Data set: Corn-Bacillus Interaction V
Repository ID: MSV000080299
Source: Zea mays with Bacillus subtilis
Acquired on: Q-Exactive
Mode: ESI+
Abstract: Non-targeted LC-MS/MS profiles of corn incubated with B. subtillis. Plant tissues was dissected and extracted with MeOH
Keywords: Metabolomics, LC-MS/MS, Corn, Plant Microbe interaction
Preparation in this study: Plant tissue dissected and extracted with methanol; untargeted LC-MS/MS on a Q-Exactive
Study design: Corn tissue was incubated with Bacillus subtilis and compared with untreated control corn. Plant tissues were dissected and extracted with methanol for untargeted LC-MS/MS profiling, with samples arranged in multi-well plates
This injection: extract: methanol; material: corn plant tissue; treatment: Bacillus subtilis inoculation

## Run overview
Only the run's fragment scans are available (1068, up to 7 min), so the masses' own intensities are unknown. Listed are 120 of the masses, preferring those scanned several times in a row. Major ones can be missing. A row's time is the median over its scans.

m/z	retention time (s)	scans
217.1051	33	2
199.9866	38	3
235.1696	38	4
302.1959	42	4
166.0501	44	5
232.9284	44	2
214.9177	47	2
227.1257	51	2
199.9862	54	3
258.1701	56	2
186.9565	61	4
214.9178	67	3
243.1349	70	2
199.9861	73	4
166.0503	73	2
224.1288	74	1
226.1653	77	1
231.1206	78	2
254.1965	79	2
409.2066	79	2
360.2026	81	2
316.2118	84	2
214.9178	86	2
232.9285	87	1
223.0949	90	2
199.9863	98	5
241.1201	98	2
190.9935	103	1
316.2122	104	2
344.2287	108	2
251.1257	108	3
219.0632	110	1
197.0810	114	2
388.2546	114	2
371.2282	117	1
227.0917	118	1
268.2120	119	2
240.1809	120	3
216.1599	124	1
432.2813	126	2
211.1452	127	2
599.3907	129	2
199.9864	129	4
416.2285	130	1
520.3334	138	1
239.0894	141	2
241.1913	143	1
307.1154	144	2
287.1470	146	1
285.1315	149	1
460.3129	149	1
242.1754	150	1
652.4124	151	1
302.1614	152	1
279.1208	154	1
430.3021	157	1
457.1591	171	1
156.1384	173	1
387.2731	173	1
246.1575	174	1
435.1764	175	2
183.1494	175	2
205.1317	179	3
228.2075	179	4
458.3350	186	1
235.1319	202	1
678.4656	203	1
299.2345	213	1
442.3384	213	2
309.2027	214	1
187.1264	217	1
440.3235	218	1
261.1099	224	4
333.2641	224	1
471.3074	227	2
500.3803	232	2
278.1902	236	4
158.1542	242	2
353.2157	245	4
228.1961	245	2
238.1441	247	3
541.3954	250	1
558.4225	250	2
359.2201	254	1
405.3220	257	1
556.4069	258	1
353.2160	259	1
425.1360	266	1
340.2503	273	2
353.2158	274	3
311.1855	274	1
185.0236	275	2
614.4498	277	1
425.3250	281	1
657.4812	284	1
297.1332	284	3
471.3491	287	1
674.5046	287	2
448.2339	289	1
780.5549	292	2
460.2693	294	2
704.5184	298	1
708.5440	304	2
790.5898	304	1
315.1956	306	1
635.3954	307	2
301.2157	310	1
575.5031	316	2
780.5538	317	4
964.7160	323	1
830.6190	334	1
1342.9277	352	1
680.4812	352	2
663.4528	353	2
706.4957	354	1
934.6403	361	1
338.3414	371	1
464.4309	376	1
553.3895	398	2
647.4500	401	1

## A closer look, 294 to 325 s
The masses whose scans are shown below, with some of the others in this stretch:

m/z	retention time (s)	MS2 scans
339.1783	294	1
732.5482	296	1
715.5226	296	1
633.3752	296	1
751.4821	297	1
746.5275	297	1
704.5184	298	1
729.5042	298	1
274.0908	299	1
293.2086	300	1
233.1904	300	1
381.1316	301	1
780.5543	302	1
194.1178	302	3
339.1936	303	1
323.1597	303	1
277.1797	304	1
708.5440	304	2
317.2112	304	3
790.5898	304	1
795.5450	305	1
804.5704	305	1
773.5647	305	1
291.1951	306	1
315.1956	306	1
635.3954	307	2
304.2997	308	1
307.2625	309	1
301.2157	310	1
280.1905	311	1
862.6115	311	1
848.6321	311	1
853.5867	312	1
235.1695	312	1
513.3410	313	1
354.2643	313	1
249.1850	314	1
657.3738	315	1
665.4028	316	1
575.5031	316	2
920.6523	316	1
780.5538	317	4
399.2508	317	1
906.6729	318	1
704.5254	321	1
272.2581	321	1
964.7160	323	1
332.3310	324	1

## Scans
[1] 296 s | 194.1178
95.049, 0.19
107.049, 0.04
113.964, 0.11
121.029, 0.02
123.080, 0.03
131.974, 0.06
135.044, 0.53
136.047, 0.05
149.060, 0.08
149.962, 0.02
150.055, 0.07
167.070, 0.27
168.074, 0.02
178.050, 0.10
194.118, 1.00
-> Precursor loses C2H7N to 149.060, C3H9N to 135.044. Assigned ions: 135.044 C8H7O2+, 95.049 C6H7O+. Likely formula C11H15NO2 ([M+H]+, ion C11H16NO2+).

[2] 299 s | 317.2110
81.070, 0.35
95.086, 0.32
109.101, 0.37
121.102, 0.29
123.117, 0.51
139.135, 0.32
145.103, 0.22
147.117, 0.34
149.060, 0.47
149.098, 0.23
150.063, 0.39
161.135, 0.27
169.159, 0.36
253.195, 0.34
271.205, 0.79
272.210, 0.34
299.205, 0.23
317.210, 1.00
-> Precursor loses CH2O2 to 271.205, CH2O2 + H2O to 253.195. Peaks explained: 271.205 C19H27O+, 149.060 C9H9O2+, 123.117 C9H15+. Composition C20H29O3+; not identified further.

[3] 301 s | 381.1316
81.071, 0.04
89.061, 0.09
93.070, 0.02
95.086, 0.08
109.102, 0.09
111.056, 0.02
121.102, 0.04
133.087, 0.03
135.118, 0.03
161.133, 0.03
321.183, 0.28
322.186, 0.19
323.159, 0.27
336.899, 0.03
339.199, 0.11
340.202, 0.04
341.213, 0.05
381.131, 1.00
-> Fragments: 95.086 C7H11+, 89.061 C4H9O2+. Likely formula C20H22O6 ([M+Na]+, ion C20H22NaO6+).

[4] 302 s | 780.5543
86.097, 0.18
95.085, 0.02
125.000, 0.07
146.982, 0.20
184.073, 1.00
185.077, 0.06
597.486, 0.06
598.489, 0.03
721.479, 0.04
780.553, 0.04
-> Assigned product ions: 184.073 C5H15NO4P+, 86.097 C5H12N+. Likely the lipid PC 36:5 (C44H78NO8P, [M+H]+).

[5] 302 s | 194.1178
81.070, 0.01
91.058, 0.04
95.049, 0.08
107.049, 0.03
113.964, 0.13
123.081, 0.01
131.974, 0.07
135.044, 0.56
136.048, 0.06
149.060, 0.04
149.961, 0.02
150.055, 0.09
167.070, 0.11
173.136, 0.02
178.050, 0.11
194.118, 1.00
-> Precursor loses C3H9N to 135.044. Likely formula C11H15NO2 ([M+H]+, ion C11H16NO2+).

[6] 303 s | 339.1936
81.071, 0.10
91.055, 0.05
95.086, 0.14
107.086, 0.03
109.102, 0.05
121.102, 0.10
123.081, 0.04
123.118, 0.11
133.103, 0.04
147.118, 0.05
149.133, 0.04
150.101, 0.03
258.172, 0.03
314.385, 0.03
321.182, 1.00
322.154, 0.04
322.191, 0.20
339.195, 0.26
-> Peaks explained: 321.182 C20H26NaO2+, 95.086 C7H11+, 81.071 C6H9+. Likely formula C20H28O3 ([M+Na]+, ion C20H28NaO3+).

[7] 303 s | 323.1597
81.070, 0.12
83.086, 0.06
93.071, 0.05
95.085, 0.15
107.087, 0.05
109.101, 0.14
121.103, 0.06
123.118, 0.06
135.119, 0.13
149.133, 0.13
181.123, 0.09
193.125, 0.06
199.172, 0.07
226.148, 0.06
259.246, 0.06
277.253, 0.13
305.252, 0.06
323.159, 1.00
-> Tentative composition C16H23N2O5+. The call may need more than this one scan.

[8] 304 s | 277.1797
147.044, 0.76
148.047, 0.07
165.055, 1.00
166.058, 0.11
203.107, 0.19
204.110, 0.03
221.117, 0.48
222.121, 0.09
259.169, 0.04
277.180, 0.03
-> Precursor loses C4H8 to 221.117. Assigned ions: 165.055 C9H9O3+, 147.044 C9H7O2+. [M+H]+ of C17H24O3; best candidate, uncertain: 3,5-Di-tert-butyl-4-hydroxycinnamic acid, (E)-, CC(C)(C)c1cc(C=CC(=O)O)cc(C(C)(C)C)c1O. Class: Cinnamic acids and derivatives.
Possible structures for C17H24O3 [M+H]+ (probability):
- 0.70 3,5-Di-tert-butyl-4-hydroxycinnamic acid, (E)-, CC(C)(C)c1cc(C=CC(=O)O)cc(C(C)(C)C)c1O
- 0.04 6,8-ditert-butyl-2-hydroxy-2,3-dihydrochromen-4-one, CC(C)(C)c1cc2c(c(C(C)(C)C)c1)OC(O)CC2=O
- 0.26 something else

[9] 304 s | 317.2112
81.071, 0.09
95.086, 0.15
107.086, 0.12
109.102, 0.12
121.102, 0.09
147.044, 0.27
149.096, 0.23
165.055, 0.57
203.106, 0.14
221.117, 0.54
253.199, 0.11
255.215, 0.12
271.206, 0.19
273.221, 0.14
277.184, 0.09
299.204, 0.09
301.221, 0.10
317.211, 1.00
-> Comes out with scan 6, and together they fit one molecule, C20H28O3, as [M+Na]+ there and [M+H]+ here. That would make the ion C20H29O3+.

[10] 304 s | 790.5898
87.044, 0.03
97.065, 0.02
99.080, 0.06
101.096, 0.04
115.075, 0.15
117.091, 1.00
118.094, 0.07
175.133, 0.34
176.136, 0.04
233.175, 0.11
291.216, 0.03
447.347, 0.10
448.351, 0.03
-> Assigned product ions: 233.175 C12H25O4+, 175.133 C9H19O3+, 117.091 C6H13O2+, 115.075 C6H11O2+, 101.096 C6H13O+, 99.080 C6H11O+. [M+NH4]+ of C39H80O14, probably CC(O)COC(C)COC(C)COC(C)COC(C)COC(C)COC(C)COC(C)COC(C)COC(C)COC(C)COC(C)COC(C)CO. Class: Organooxygen compounds.
Possible structures for C39H80O14 [M+NH4]+ (probability):
- 0.76 CC(O)COC(C)COC(C)COC(C)COC(C)COC(C)COC(C)COC(C)COC(C)COC(C)COC(C)COC(C)COC(C)CO
- 0.24 something else

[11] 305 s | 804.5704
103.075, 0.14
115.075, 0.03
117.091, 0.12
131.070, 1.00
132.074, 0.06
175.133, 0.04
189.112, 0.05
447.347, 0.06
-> Assigned product ions: 131.070 C6H11O3+, 117.091 C6H13O2+, 103.075 C5H11O2+. Likely formula C39H78O15 ([M+NH4]+, ion C39H82NO15+).
Possible structures for C39H78O15 [M+NH4]+ (probability):
- 0.07 CC(O)COC(C)COC(C)COC(C)COC(C)COC(C)COC(C)COC(C)COC(C)COC(C)COC(C)COC(C)COC(C)C(=O)O (in silico)
- 0.06 CC(O)COC(C)COC(C)COC(C)COC(C)COC(C)COC(C)COC(C)COC(C)COC(C)COC(C)COC(C)COCCC(=O)O
- 0.87 something else

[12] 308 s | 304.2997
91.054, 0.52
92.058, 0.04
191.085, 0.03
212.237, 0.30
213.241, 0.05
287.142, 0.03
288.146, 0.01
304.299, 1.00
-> Assigned ions: 212.237 C14H30N+, 91.054 C7H7+. [M]+ of C21H38N; probably Benzododecinium, CCCCCCCCCCCC[N+](C)(C)Cc1ccccc1 or a near isomer. Class: Benzene and substituted derivatives.

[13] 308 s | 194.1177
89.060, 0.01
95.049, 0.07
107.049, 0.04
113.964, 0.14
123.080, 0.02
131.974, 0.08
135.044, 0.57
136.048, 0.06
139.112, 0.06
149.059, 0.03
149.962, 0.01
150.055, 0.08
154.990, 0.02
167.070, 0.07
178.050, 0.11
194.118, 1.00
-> Precursor loses C3H9N to 135.044. Fragment formulas: 150.055 C8H8NO2+, 135.044 C8H7O2+, 95.049 C6H7O+. Likely formula C11H15NO2 ([M+H]+, ion C11H16NO2+).

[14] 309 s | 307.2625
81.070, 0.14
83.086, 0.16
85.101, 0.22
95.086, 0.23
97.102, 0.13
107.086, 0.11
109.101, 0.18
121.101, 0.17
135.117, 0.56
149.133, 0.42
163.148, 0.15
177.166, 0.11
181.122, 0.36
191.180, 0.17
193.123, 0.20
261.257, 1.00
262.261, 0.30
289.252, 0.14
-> Fragments: 261.257 C19H33+, 149.133 C11H17+, 135.117 C10H15+. Likely formula C20H34O2 ([M+H]+, ion C20H35O2+).

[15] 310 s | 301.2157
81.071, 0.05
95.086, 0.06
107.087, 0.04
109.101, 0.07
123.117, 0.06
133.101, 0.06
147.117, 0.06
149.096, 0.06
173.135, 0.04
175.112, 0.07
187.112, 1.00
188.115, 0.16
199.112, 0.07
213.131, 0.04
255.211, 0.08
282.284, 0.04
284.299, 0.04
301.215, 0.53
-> Assigned product ions: 255.211 C19H27+, 187.112 C13H15O+. Likely formula C20H28O2 ([M+H]+, ion C20H29O2+). Class: Prenol lipids.

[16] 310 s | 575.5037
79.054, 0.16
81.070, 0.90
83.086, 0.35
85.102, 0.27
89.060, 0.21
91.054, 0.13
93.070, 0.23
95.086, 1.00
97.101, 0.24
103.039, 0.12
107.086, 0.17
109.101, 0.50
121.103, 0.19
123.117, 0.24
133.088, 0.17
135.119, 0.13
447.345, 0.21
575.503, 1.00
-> Assigned product ions: 109.101 C8H13+, 95.086 C7H11+, 83.086 C6H11+, 81.070 C6H9+. Likely formula C37H68O5 ([M+H-H2O]+, ion C37H67O4+). Class: Glycerolipids.

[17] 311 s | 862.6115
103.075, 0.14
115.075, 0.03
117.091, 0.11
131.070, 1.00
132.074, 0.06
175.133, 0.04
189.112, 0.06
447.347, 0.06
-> Fragment formulas: 189.112 C9H17O4+, 131.070 C6H11O3+, 117.091 C6H13O2+, 103.075 C5H11O2+. Tentative composition C42H88NO16+.
Possible structures for C42H84O16 [M+NH4]+ (probability):
- 0.08 CC(O)COC(C)COC(C)COC(C)COC(C)COC(C)COC(C)COC(C)COC(C)COC(C)COC(C)COC(C)COC(C)COC(C)C(=O)O (in silico)
- 0.05 CC(O)COC(C)COC(C)COC(C)COC(C)COC(C)COC(C)COC(C)COC(C)COC(C)COC(C)COC(C)COC(C)COCCC(=O)O
- 0.87 something else

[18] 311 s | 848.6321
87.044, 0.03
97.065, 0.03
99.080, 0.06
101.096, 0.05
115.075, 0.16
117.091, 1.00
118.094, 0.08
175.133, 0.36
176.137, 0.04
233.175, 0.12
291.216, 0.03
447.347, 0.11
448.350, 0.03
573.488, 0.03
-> Peaks explained: 175.133 C9H19O3+, 117.091 C6H13O2+. [M+NH4]+ of C42H86O15, probably CC(O)COC(C)COC(C)COC(C)COC(C)COC(C)COC(C)COC(C)COC(C)COC(C)COC(C)COC(C)COC(C)COC(C)CO. Class: Organooxygen compounds.
Possible structures for C42H86O15 [M+NH4]+ (probability):
- 0.78 CC(O)COC(C)COC(C)COC(C)COC(C)COC(C)COC(C)COC(C)COC(C)COC(C)COC(C)COC(C)COC(C)COC(C)CO
- 0.22 something else

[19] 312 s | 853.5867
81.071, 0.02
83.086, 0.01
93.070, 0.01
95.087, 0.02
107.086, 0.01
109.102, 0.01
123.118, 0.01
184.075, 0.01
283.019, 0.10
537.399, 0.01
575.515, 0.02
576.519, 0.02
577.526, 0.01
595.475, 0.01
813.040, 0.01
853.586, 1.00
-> Comes out with scan 18, and together they fit one molecule, C42H86O15, as [M+NH4]+ there and [M+Na]+ here. The ion is then C42H86NaO15+.

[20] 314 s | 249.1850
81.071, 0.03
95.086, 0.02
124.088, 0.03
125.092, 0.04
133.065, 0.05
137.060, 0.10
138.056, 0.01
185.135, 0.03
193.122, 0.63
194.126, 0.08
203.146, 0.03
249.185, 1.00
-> Precursor loses C4H8 to 193.122. Fragments: 193.122 C12H17O2+, 137.060 C8H9O2+, 133.065 C9H9O+, 81.071 C6H9+. [M+H]+ of C16H24O2, probably 3',5'-Bis(tert-butyl)-4'-hydroxyacetophenone, CC(=O)c1cc(C(C)(C)C)c(O)c(C(C)(C)C)c1.
Possible structures for C16H24O2 [M+H]+ (probability):
- 0.83 3',5'-Bis(tert-butyl)-4'-hydroxyacetophenone, CC(=O)c1cc(C(C)(C)C)c(O)c(C(C)(C)C)c1
- 0.04 1-(3,5-dibutyl-4-hydroxyphenyl)ethanone, CCCCc1cc(C(C)=O)cc(CCCC)c1O
- 0.13 something else

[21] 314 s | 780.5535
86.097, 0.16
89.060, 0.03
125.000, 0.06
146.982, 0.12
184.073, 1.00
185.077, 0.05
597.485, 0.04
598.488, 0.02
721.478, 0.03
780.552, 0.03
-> Fragment formulas: 184.073 C5H15NO4P+, 125.000 C2H6O4P+, 86.097 C5H12N+. Likely the lipid PC 36:5 (C44H78NO8P, [M+H]+).

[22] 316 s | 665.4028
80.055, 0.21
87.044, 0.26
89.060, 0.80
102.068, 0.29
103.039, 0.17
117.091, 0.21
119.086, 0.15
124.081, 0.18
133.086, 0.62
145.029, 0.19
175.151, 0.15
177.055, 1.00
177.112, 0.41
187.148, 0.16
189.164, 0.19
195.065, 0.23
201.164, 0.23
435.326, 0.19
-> Likely formula C40H56O8 ([M+H]+, ion C40H57O8+). A better scan would help confirm this.
Possible structures for C40H56O8 [M+H]+ (probability):
- 0.10 3-O-trans-Feruloyleuscaphic acid, COc1cc(C=CC(=O)OC2C(O)CC3(C)C(CCC4(C)C3CC=C3C5C(C(=O)O)(CCC(C)C5(C)O)CCC34C)C2(C)C)ccc1O
- 0.09 COc1cc(C=CC(=O)OCC2(C)C(O)CCC3(C)C2CCC2(C)C3CC=C3C4C(C(=O)O)(CCC(C)C4(C)O)CCC32C)ccc1O
- 0.81 something else

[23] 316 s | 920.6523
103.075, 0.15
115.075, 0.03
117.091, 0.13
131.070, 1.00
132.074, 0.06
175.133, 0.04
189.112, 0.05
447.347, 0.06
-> Fragments: 131.070 C6H11O3+, 117.091 C6H13O2+, 103.075 C5H11O2+. Tentative composition C45H94NO17+.
Possible structures for C45H90O17 [M+NH4]+ (probability):
- 0.12 CC(O)COC(C)COC(C)COC(C)COC(C)COC(C)COC(C)COC(C)COC(C)COC(C)COC(C)COC(C)COC(C)COC(C)COC(C)C(=O)O (in silico)
- 0.05 CC(O)COC(C)COC(C)COC(C)COC(C)COC(C)COC(C)COC(C)COC(C)COC(C)COC(C)COC(C)COC(C)COC(C)COCCC(=O)O
- 0.83 something else

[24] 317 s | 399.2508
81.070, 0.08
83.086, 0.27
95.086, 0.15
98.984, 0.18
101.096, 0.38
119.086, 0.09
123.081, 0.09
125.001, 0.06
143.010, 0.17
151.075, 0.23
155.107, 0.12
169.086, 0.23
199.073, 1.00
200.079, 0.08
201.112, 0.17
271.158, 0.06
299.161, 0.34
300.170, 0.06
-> Fragment formulas: 299.161 C12H28O6P+, 199.073 C6H16O5P+, 169.086 C9H13O3+, 151.075 C9H11O2+, 101.096 C6H13O+, 83.086 C6H11+. [M+H]+ of C18H39O7P, probably Tri(butoxyethyl)phosphate, CCCCOCCOP(=O)(OCCOCCCC)OCCOCCCC. Class: Organic phosphoric acids and derivatives.
Possible structures for C18H39O7P [M+H]+ (probability):
- 0.83 Tri(butoxyethyl)phosphate, CCCCOCCOP(=O)(OCCOCCCC)OCCOCCCC
- 0.17 something else

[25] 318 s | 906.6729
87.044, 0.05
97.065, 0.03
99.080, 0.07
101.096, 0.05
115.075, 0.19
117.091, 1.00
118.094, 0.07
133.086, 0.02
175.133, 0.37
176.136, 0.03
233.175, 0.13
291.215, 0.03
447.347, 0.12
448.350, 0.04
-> Assigned ions: 233.175 C12H25O4+, 175.133 C9H19O3+, 117.091 C6H13O2+, 115.075 C6H11O2+. [M+NH4]+ of C45H92O16, probably CC(O)COC(C)COC(C)COC(C)COC(C)COC(C)COC(C)COC(C)COC(C)COC(C)COC(C)COC(C)COC(C)COC(C)COC(C)CO. Class: Organooxygen compounds.
Possible structures for C45H92O16 [M+NH4]+ (probability):
- 0.77 CC(O)COC(C)COC(C)COC(C)COC(C)COC(C)COC(C)COC(C)COC(C)COC(C)COC(C)COC(C)COC(C)COC(C)COC(C)CO
- 0.23 something else

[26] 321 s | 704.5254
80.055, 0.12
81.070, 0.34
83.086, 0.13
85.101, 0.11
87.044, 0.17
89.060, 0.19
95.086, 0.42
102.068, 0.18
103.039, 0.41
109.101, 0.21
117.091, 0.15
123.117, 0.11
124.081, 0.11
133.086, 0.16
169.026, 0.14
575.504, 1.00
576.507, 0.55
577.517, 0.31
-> Assigned product ions: 575.504 C37H67O4+, 103.039 C4H7O3+, 95.086 C7H11+. Likely formula C38H71O8P ([M+NH4]+, ion C38H75NO8P+). Class: Glycerophospholipids.

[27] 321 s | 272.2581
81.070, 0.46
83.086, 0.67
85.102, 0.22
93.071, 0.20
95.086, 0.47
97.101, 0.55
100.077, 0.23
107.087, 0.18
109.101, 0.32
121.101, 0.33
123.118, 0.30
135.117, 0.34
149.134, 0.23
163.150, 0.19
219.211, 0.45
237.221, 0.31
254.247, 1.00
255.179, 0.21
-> Fragment formulas: 254.247 C16H32NO+, 219.211 C16H27+, 97.101 C7H13+, 95.086 C7H11+, 83.086 C6H11+, 81.070 C6H9+. Composition C16H34NO2+; not identified further.

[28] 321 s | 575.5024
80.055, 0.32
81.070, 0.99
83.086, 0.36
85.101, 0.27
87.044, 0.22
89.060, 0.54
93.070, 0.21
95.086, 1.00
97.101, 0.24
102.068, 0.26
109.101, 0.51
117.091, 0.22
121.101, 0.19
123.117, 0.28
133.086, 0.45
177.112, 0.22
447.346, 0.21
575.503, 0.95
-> Tentative composition C37H67O4+. The call may need more than this one scan.

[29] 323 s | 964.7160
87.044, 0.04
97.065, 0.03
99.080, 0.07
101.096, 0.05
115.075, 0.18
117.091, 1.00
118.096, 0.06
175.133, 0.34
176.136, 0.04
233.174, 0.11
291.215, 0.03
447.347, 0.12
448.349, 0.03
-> Peaks explained: 175.133 C9H19O3+, 117.091 C6H13O2+, 115.075 C6H11O2+. [M+NH4]+ of C48H98O17, probably CC(O)COC(C)COC(C)COC(C)COC(C)COC(C)COC(C)COC(C)COC(C)COC(C)COC(C)COC(C)COC(C)COC(C)COC(C)COC(C)CO. Class: Organooxygen compounds.
Possible structures for C48H98O17 [M+NH4]+ (probability):
- 0.75 CC(O)COC(C)COC(C)COC(C)COC(C)COC(C)COC(C)COC(C)COC(C)COC(C)COC(C)COC(C)COC(C)COC(C)COC(C)COC(C)CO
- 0.25 something else

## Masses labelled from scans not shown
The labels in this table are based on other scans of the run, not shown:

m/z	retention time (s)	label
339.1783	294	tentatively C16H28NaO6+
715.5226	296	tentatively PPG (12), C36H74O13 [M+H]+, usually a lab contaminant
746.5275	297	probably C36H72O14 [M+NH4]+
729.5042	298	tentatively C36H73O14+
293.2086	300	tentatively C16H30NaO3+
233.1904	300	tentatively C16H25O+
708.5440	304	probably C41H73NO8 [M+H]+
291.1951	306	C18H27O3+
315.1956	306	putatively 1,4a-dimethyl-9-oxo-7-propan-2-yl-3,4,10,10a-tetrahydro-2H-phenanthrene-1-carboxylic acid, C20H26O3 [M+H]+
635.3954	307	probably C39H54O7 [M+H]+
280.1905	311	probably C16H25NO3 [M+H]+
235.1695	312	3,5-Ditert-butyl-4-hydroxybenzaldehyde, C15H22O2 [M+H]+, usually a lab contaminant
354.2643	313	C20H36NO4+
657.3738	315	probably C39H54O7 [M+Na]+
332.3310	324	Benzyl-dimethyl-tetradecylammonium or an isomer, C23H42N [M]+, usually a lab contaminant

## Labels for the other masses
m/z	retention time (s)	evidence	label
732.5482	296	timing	probably [M+NH4]+ of the molecule that gives 715.5226 (tentatively PPG (12)), usually a lab contaminant
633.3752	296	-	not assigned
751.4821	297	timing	probably [M+Na]+ of the molecule that gives 746.5275 (C36H72O14)
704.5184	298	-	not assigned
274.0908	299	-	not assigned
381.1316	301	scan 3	probably C20H22O6 [M+Na]+
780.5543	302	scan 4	likely PC 36:5, C44H78NO8P [M+H]+
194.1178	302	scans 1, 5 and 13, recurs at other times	probably C11H15NO2 [M+H]+ (perhaps background, or a peak's tail)
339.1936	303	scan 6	probably C20H28O3 [M+Na]+
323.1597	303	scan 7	tentatively C16H23N2O5+
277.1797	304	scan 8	tentatively 3,5-Di-tert-butyl-4-hydroxycinnamic acid, (E)-, C17H24O3 [M+H]+, usually a lab contaminant
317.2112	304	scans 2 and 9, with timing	probably [M+H]+ of the molecule that gives 339.1936 (C20H28O3)
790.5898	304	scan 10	likely CC(O)COC(C)COC(C)COC(C)COC(C)COC(C)COC(C)COC(C)COC(C)COC(C)COC(C)COC(C)COC(C)CO, C39H80O14 [M+NH4]+, usually a lab contaminant
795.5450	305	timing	probably [M+Na]+ of the molecule that gives 790.5898 (C39H80O14), usually a lab contaminant
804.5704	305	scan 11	probably C39H78O15 [M+NH4]+
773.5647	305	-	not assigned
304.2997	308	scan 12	likely Benzododecinium or an isomer, C21H38N [M]+, usually a lab contaminant
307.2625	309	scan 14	probably C20H34O2 [M+H]+
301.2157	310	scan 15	probably C20H28O2 [M+H]+
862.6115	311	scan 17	tentatively C42H88NO16+
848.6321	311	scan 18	likely CC(O)COC(C)COC(C)COC(C)COC(C)COC(C)COC(C)COC(C)COC(C)COC(C)COC(C)COC(C)COC(C)COC(C)CO, C42H86O15 [M+NH4]+, usually a lab contaminant
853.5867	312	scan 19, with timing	probably [M+Na]+ of the molecule that gives 848.6321 (C42H86O15), usually a lab contaminant
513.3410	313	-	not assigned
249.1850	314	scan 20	likely 3',5'-Bis(tert-butyl)-4'-hydroxyacetophenone, C16H24O2 [M+H]+, usually a lab contaminant
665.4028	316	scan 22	probably C40H56O8 [M+H]+
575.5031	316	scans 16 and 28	probably C37H68O5 [M+H-H2O]+
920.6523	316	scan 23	tentatively C45H94NO17+
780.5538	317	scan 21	likely PC 36:5, C44H78NO8P [M+H]+
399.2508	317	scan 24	likely Tri(butoxyethyl)phosphate, C18H39O7P [M+H]+, usually a lab contaminant
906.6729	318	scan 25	likely CC(O)COC(C)COC(C)COC(C)COC(C)COC(C)COC(C)COC(C)COC(C)COC(C)COC(C)COC(C)COC(C)COC(C)COC(C)CO, C45H92O16 [M+NH4]+, usually a lab contaminant
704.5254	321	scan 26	probably C38H71O8P [M+NH4]+
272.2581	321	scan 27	C16H34NO2+
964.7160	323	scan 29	likely CC(O)COC(C)COC(C)COC(C)COC(C)COC(C)COC(C)COC(C)COC(C)COC(C)COC(C)COC(C)COC(C)COC(C)COC(C)COC(C)CO, C48H98O17 [M+NH4]+, usually a lab contaminant

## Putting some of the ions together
- At 296 s, 2 masses probably come from one molecule, tentatively PPG (12) (C36H74O13), usually a lab contaminant: 715.5226 [M+H]+ and 732.5482 [M+NH4]+.
- At 297 s, 2 masses probably come from one molecule, C36H72O14: 746.5275 [M+NH4]+ and 751.4821 [M+Na]+.
- At 303 s, 2 masses probably come from one molecule, C20H28O3: 339.1936 [M+Na]+ and 317.2112 [M+H]+.
- At 304 s, 2 masses probably come from one molecule, likely CC(O)COC(C)COC(C)COC(C)COC(C)COC(C)COC(C)COC(C)COC(C)COC(C)COC(C)COC(C)COC(C)CO (C39H80O14), usually a lab contaminant: 790.5898 [M+NH4]+ and 795.5450 [M+Na]+.
- At 311 s, 2 masses probably come from one molecule, likely CC(O)COC(C)COC(C)COC(C)COC(C)COC(C)COC(C)COC(C)COC(C)COC(C)COC(C)COC(C)COC(C)COC(C)CO (C42H86O15), usually a lab contaminant: 848.6321 [M+NH4]+ and 853.5867 [M+Na]+.